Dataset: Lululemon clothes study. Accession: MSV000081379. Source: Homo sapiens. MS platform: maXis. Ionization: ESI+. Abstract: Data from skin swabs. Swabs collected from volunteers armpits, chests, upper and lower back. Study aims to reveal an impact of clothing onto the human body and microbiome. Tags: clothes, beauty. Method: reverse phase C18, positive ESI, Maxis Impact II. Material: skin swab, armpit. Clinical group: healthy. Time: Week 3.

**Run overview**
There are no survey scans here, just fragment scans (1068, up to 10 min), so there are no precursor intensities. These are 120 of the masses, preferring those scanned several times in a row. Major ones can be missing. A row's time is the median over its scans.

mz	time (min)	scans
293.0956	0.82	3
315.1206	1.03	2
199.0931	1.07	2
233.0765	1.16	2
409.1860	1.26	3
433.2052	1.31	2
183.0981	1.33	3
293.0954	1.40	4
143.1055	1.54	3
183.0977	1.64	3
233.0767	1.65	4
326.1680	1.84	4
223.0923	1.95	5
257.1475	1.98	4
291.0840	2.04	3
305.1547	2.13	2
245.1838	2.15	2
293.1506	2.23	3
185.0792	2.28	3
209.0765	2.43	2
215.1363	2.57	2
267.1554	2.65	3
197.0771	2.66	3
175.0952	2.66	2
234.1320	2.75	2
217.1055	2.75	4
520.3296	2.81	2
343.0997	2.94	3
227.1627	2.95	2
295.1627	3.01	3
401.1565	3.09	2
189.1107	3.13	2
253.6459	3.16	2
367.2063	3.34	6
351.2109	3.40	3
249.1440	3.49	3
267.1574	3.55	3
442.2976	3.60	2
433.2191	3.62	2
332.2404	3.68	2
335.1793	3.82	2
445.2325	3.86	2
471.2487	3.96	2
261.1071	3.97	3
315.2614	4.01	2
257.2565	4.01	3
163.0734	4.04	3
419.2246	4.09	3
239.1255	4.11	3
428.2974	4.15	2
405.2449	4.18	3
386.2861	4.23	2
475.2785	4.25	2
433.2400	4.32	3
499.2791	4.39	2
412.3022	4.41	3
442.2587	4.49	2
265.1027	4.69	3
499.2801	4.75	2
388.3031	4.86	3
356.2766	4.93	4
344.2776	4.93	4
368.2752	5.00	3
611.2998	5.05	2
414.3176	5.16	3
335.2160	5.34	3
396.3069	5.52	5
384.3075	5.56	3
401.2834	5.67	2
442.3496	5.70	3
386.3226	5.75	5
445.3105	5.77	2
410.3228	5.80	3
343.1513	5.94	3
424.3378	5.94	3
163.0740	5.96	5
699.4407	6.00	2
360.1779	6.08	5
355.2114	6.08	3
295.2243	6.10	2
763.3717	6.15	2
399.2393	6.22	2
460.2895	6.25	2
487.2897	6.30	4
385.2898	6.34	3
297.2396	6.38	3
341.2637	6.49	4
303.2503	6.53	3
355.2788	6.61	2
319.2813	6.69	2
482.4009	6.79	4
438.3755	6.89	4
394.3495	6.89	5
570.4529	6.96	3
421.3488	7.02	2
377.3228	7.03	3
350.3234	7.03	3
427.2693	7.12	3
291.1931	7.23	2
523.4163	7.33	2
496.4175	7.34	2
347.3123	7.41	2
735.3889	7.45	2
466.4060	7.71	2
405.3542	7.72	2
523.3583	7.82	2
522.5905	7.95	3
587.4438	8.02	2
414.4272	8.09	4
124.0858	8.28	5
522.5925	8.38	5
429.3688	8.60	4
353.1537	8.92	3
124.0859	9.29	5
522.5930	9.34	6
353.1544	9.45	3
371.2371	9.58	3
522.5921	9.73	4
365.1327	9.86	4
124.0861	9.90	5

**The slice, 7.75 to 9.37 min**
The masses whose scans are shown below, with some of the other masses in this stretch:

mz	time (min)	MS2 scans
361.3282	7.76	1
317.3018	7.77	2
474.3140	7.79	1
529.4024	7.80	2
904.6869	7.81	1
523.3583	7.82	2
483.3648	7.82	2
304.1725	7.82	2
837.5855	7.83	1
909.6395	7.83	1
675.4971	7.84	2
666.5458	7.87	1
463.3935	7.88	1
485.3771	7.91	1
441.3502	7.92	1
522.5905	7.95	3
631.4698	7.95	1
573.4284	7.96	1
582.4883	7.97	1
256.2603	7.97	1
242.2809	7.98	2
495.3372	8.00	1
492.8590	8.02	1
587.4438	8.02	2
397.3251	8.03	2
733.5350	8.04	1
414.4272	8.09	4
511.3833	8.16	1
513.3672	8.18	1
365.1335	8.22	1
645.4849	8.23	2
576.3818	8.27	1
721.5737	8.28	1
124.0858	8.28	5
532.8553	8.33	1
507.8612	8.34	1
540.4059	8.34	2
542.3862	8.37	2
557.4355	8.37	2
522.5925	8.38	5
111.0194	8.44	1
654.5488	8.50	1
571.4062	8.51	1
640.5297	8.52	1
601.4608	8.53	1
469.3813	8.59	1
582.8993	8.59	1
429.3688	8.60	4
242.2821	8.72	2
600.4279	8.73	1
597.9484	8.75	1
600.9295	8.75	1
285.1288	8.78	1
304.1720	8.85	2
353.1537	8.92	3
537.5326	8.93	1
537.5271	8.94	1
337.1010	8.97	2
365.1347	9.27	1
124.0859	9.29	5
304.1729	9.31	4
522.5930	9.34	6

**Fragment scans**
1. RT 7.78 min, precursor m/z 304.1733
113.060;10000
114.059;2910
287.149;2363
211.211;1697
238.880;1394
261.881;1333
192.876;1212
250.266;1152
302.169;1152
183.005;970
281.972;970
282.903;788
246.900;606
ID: Mass differences fit NH3 to 287.149. Ranked ion formulas (unconfirmed): C14H26NO6+ 0.09. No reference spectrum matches.

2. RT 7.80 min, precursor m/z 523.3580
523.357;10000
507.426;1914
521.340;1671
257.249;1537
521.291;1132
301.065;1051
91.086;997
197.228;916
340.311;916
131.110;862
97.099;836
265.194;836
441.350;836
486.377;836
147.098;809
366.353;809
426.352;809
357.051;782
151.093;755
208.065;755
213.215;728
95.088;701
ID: Composition C28H52NaO7+; not identified further. Another ion of the same compound would help confirm this.

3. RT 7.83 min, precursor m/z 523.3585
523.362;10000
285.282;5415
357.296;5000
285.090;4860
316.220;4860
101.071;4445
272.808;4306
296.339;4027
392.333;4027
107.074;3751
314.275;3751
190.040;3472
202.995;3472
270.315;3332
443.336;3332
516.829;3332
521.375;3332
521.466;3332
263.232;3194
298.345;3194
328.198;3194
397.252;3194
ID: Ion formula probably C28H52NaO7+. Another ion of the same compound would help confirm this.

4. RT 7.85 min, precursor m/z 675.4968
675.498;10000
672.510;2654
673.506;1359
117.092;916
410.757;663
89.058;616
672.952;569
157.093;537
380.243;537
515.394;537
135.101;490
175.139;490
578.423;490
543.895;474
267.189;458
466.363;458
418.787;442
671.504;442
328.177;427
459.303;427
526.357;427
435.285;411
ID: By mass alone: 135.101 C6H15O3+, 89.058 C4H9O2+. Possible markers: 89.058 (polyethylene glycol unit). No confident formula. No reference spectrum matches.

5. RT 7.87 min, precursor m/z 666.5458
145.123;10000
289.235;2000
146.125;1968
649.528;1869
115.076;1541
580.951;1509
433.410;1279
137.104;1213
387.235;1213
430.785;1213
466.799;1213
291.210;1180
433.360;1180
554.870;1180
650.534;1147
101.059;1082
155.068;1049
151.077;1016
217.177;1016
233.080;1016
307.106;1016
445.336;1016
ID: Ion formula probably C36H76NO9+. This scan alone may not settle the call.
Candidates for C36H72O9 [M+NH4]+, with the chance of each: 1,6,11,16,21,26,31,36,41-nonaoxacyclopentatetracontane, C1CCOCCCCOCCCCOCCCCOCCCCOCCCCOCCCCOCCCCOCCCCOC1: 0.30; not listed: 0.70
Fragment ions: 101.059 C5H9O2+; 115.076 C6H11O2+; 145.123 C8H17O2+; 151.077 C9H11O2+; 217.177 C12H25O3+; 289.235 C16H33O4+; 291.210 C22H27+; 649.528 C36H73O9+ (NH3 lost)

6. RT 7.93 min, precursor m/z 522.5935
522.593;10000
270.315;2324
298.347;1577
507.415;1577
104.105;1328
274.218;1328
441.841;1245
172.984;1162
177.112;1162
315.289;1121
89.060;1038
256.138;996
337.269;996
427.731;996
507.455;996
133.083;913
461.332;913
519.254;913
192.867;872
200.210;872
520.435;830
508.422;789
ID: Ion formula probably C36H76N+. This scan alone may not settle the call.

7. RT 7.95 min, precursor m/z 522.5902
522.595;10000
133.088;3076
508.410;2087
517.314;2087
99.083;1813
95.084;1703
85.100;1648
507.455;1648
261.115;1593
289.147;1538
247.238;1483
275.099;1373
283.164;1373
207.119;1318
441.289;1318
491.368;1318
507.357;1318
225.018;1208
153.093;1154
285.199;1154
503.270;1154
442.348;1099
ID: Ion formula probably C36H76N+. This scan alone may not settle the call. Much of the strong signal is not assigned to this ion.

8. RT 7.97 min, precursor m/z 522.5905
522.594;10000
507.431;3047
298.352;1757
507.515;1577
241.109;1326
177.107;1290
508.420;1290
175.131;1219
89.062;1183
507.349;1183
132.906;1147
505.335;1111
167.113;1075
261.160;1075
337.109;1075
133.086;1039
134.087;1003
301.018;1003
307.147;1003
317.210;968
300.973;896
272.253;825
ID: Ion formula probably C36H76N+. This scan alone may not settle the call. Much of the strong signal is not assigned to this ion.

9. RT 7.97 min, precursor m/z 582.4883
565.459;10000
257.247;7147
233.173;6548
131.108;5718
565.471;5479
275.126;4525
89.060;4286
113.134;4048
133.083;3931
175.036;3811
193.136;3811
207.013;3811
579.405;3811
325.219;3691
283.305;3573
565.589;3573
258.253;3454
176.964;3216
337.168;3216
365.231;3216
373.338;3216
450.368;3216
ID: Mass differences fit NH3 to 565.459. By mass alone: 113.134 C8H17+, 89.060 C4H9O2+. Possible markers: 89.060 (polyethylene glycol unit). No confident formula. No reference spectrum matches.

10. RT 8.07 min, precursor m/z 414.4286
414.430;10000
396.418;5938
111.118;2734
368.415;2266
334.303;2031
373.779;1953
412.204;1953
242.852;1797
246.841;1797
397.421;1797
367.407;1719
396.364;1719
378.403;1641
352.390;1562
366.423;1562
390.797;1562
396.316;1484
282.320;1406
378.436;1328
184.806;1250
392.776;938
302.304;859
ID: Ion formula probably C26H56NO2+. This scan alone may not settle the call.

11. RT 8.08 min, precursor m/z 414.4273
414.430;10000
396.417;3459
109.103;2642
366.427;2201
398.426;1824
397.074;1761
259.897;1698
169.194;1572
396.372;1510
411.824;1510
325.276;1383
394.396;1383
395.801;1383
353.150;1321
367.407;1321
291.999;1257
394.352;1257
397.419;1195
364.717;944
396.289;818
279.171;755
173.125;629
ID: Ion formula probably C26H56NO2+. This scan alone may not settle the call.

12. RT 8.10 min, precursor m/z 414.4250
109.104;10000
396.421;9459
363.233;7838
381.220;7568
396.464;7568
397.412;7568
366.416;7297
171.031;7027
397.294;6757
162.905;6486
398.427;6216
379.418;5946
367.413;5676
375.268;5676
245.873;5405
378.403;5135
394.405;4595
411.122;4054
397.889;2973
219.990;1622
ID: Ion formula probably C26H56NO2+. This scan alone may not settle the call.

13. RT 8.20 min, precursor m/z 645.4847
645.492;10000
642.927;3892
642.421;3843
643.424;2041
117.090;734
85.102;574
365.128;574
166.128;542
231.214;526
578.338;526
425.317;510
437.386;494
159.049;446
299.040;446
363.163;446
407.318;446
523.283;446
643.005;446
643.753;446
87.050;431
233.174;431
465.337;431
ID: Ion formula probably C36H67O9+. The selected precursor is its M+2 isotope peak.

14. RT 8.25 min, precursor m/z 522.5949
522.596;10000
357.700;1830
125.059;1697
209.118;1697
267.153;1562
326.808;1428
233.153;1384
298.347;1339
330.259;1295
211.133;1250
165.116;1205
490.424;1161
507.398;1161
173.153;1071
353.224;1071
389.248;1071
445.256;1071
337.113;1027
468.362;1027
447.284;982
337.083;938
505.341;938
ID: Ion formula probably C36H76N+. This scan alone may not settle the call. Much of the strong signal is not assigned to this ion.

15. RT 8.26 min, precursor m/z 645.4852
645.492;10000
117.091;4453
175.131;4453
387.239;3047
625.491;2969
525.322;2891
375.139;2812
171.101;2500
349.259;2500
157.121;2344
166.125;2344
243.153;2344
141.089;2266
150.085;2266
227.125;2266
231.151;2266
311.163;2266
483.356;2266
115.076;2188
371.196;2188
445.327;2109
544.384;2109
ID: Ion formula probably C36H67O9+. The selected precursor is its M+2 isotope peak.

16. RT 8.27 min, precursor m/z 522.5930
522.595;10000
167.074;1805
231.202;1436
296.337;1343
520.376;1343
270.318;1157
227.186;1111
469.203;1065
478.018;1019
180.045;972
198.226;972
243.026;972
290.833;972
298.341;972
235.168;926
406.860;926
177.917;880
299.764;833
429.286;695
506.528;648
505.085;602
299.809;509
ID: Ion formula probably C36H76N+. This scan alone may not settle the call.

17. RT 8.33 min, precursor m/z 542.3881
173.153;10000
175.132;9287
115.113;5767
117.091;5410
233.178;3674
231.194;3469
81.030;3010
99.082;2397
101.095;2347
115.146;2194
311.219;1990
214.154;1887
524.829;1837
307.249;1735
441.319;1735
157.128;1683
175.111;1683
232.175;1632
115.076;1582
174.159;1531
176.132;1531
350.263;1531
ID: By mass alone: 115.146 C8H19+, 99.082 C6H11O+. No confident formula. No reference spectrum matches.

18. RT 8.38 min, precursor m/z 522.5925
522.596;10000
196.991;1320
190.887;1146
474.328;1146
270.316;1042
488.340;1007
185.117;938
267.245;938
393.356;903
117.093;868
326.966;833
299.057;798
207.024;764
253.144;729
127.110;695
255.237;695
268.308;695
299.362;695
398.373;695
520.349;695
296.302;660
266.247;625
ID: Ion formula probably C36H76N+. This scan alone may not settle the call.

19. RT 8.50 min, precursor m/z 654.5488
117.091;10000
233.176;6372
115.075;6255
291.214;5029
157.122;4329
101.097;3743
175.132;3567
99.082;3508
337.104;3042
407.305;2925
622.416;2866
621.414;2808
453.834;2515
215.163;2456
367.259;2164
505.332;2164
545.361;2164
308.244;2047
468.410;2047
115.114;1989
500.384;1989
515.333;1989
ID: By mass alone: 99.082 C6H11O+. No confident formula. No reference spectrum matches.

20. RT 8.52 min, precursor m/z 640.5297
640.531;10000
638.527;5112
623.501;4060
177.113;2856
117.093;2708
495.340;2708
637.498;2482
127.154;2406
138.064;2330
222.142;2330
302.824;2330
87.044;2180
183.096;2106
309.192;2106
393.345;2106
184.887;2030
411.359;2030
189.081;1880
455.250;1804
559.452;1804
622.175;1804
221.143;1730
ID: Mass differences fit NH3 to 623.501. By mass alone: 87.044 C4H7O2+. No confident formula. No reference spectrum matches.

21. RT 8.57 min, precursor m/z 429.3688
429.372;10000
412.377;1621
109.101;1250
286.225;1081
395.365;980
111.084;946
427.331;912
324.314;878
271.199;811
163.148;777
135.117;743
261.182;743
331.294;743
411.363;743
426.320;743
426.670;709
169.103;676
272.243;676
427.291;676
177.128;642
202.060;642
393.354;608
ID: Ion formula probably C29H49O2+. This scan alone may not settle the call.

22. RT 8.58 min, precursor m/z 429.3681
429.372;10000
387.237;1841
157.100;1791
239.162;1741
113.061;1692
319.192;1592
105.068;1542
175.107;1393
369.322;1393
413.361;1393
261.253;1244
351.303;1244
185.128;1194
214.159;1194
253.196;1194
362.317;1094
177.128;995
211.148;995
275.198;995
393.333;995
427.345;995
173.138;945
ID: Ion formula probably C29H49O2+. This scan alone may not settle the call.

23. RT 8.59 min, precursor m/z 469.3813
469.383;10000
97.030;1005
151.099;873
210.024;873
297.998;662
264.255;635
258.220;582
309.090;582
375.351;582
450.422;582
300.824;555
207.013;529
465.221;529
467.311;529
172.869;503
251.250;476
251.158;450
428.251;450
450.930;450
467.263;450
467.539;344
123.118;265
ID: By mass alone: 123.118 C9H15+, 97.030 C5H5O2+. No confident formula. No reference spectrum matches.

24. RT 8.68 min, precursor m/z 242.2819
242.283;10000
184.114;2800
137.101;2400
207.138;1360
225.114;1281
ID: Ion formula probably C16H36N+. This scan alone may not settle the call.

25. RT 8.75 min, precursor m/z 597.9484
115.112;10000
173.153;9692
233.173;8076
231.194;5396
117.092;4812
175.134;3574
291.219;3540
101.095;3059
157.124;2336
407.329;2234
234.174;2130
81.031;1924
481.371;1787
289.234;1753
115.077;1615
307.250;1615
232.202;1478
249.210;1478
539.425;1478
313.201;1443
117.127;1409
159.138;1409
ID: By mass alone: 117.127 C7H17O+. No confident formula. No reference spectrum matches.

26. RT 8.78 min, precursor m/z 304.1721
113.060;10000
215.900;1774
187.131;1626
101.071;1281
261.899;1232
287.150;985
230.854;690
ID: By mass alone: 101.071 C4H9N2O+. Ranked ion formulas (unconfirmed): C14H26NO6+ 0.22. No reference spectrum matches.

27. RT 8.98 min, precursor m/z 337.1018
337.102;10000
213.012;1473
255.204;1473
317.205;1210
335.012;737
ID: Ion formula probably C18H18NaO5+. Another ion of the same compound would help confirm this.

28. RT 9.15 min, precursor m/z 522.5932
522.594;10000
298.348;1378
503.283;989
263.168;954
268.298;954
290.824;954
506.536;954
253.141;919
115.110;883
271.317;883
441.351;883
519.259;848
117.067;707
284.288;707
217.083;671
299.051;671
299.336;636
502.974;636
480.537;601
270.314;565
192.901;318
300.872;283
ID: Composition C36H76N+; not identified further. This scan alone may not settle the call.

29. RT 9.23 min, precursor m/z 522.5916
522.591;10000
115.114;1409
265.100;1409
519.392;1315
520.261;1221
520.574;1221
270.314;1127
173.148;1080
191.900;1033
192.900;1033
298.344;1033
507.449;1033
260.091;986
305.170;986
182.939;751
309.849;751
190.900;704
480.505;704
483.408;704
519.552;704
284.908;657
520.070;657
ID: Ion formula probably C36H76N+. This scan alone may not settle the call.

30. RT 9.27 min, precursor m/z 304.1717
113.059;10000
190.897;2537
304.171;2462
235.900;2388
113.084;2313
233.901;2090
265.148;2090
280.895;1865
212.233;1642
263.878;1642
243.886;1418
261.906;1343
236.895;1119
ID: Ion formula probably C14H26NO6+. This scan alone may not settle the call. Much of the strong signal is not assigned to this ion.

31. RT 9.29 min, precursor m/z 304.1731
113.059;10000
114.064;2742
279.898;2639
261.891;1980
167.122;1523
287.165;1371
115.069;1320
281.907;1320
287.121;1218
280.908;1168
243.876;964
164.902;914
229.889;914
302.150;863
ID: Ion formula probably C14H26NO6+. This scan alone may not settle the call. Much of the strong signal is not assigned to this ion.

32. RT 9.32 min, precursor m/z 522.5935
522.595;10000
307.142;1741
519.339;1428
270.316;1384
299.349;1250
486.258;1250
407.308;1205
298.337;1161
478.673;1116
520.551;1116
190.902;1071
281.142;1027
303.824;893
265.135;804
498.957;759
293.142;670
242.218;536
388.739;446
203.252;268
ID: Ion formula probably C36H76N+. This scan alone may not settle the call.

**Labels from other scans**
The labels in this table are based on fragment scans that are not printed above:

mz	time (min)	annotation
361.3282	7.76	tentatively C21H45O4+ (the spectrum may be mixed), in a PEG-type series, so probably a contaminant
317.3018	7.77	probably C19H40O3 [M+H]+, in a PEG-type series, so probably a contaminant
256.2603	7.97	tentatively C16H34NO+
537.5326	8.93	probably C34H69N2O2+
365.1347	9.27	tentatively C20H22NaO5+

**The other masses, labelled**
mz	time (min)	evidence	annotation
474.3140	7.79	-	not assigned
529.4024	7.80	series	likely an ethoxylated polymer, one of a series with steps of C2H4O
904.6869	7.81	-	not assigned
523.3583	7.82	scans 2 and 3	probably C28H52NaO7+
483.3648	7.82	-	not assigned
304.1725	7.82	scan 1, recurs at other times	not assigned (perhaps background, or a peak's tail)
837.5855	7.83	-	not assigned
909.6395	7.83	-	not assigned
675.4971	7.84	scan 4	not assigned
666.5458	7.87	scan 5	tentatively C36H76NO9+
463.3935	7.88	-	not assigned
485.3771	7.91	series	likely an ethoxylated polymer, one of a series with steps of C2H4O
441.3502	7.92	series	likely an ethoxylated polymer, one of a series with steps of C2H4O
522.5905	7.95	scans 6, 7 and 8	tentatively C36H76N+
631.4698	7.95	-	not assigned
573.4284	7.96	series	likely an ethoxylated polymer, one of a series with steps of C2H4O
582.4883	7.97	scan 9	not assigned
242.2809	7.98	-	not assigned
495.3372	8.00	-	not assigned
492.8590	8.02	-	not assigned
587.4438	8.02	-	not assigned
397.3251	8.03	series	likely an ethoxylated polymer, one of a series with steps of C2H4O
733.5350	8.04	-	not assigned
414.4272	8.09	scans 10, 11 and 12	tentatively C26H56NO2+
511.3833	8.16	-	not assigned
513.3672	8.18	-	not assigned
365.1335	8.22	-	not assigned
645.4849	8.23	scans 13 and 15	perhaps an isotope peak of C36H67O9+
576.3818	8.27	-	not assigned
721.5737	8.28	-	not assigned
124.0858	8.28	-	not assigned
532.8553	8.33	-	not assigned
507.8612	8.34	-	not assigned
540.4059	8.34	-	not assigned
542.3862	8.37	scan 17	not assigned
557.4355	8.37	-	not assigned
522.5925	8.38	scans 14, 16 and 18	tentatively C36H76N+ (the spectrum may be mixed)
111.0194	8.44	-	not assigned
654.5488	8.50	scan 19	not assigned
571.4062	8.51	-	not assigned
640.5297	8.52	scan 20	not assigned
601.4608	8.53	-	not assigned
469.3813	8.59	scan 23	not assigned
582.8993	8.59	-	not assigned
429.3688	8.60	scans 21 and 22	tentatively C29H49O2+
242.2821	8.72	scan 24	tentatively C16H36N+
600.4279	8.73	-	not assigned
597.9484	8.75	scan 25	not assigned
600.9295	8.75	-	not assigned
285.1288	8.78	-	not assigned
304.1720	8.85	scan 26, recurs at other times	not assigned (perhaps background, or a peak's tail)
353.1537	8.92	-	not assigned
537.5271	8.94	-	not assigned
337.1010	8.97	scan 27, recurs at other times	tentatively C18H18NaO5+ (perhaps background, or a peak's tail)
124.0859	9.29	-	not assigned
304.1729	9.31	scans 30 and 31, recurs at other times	tentatively C14H26NO6+ (the spectrum may be mixed) (perhaps background, or a peak's tail)
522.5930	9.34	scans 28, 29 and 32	probably C36H76N+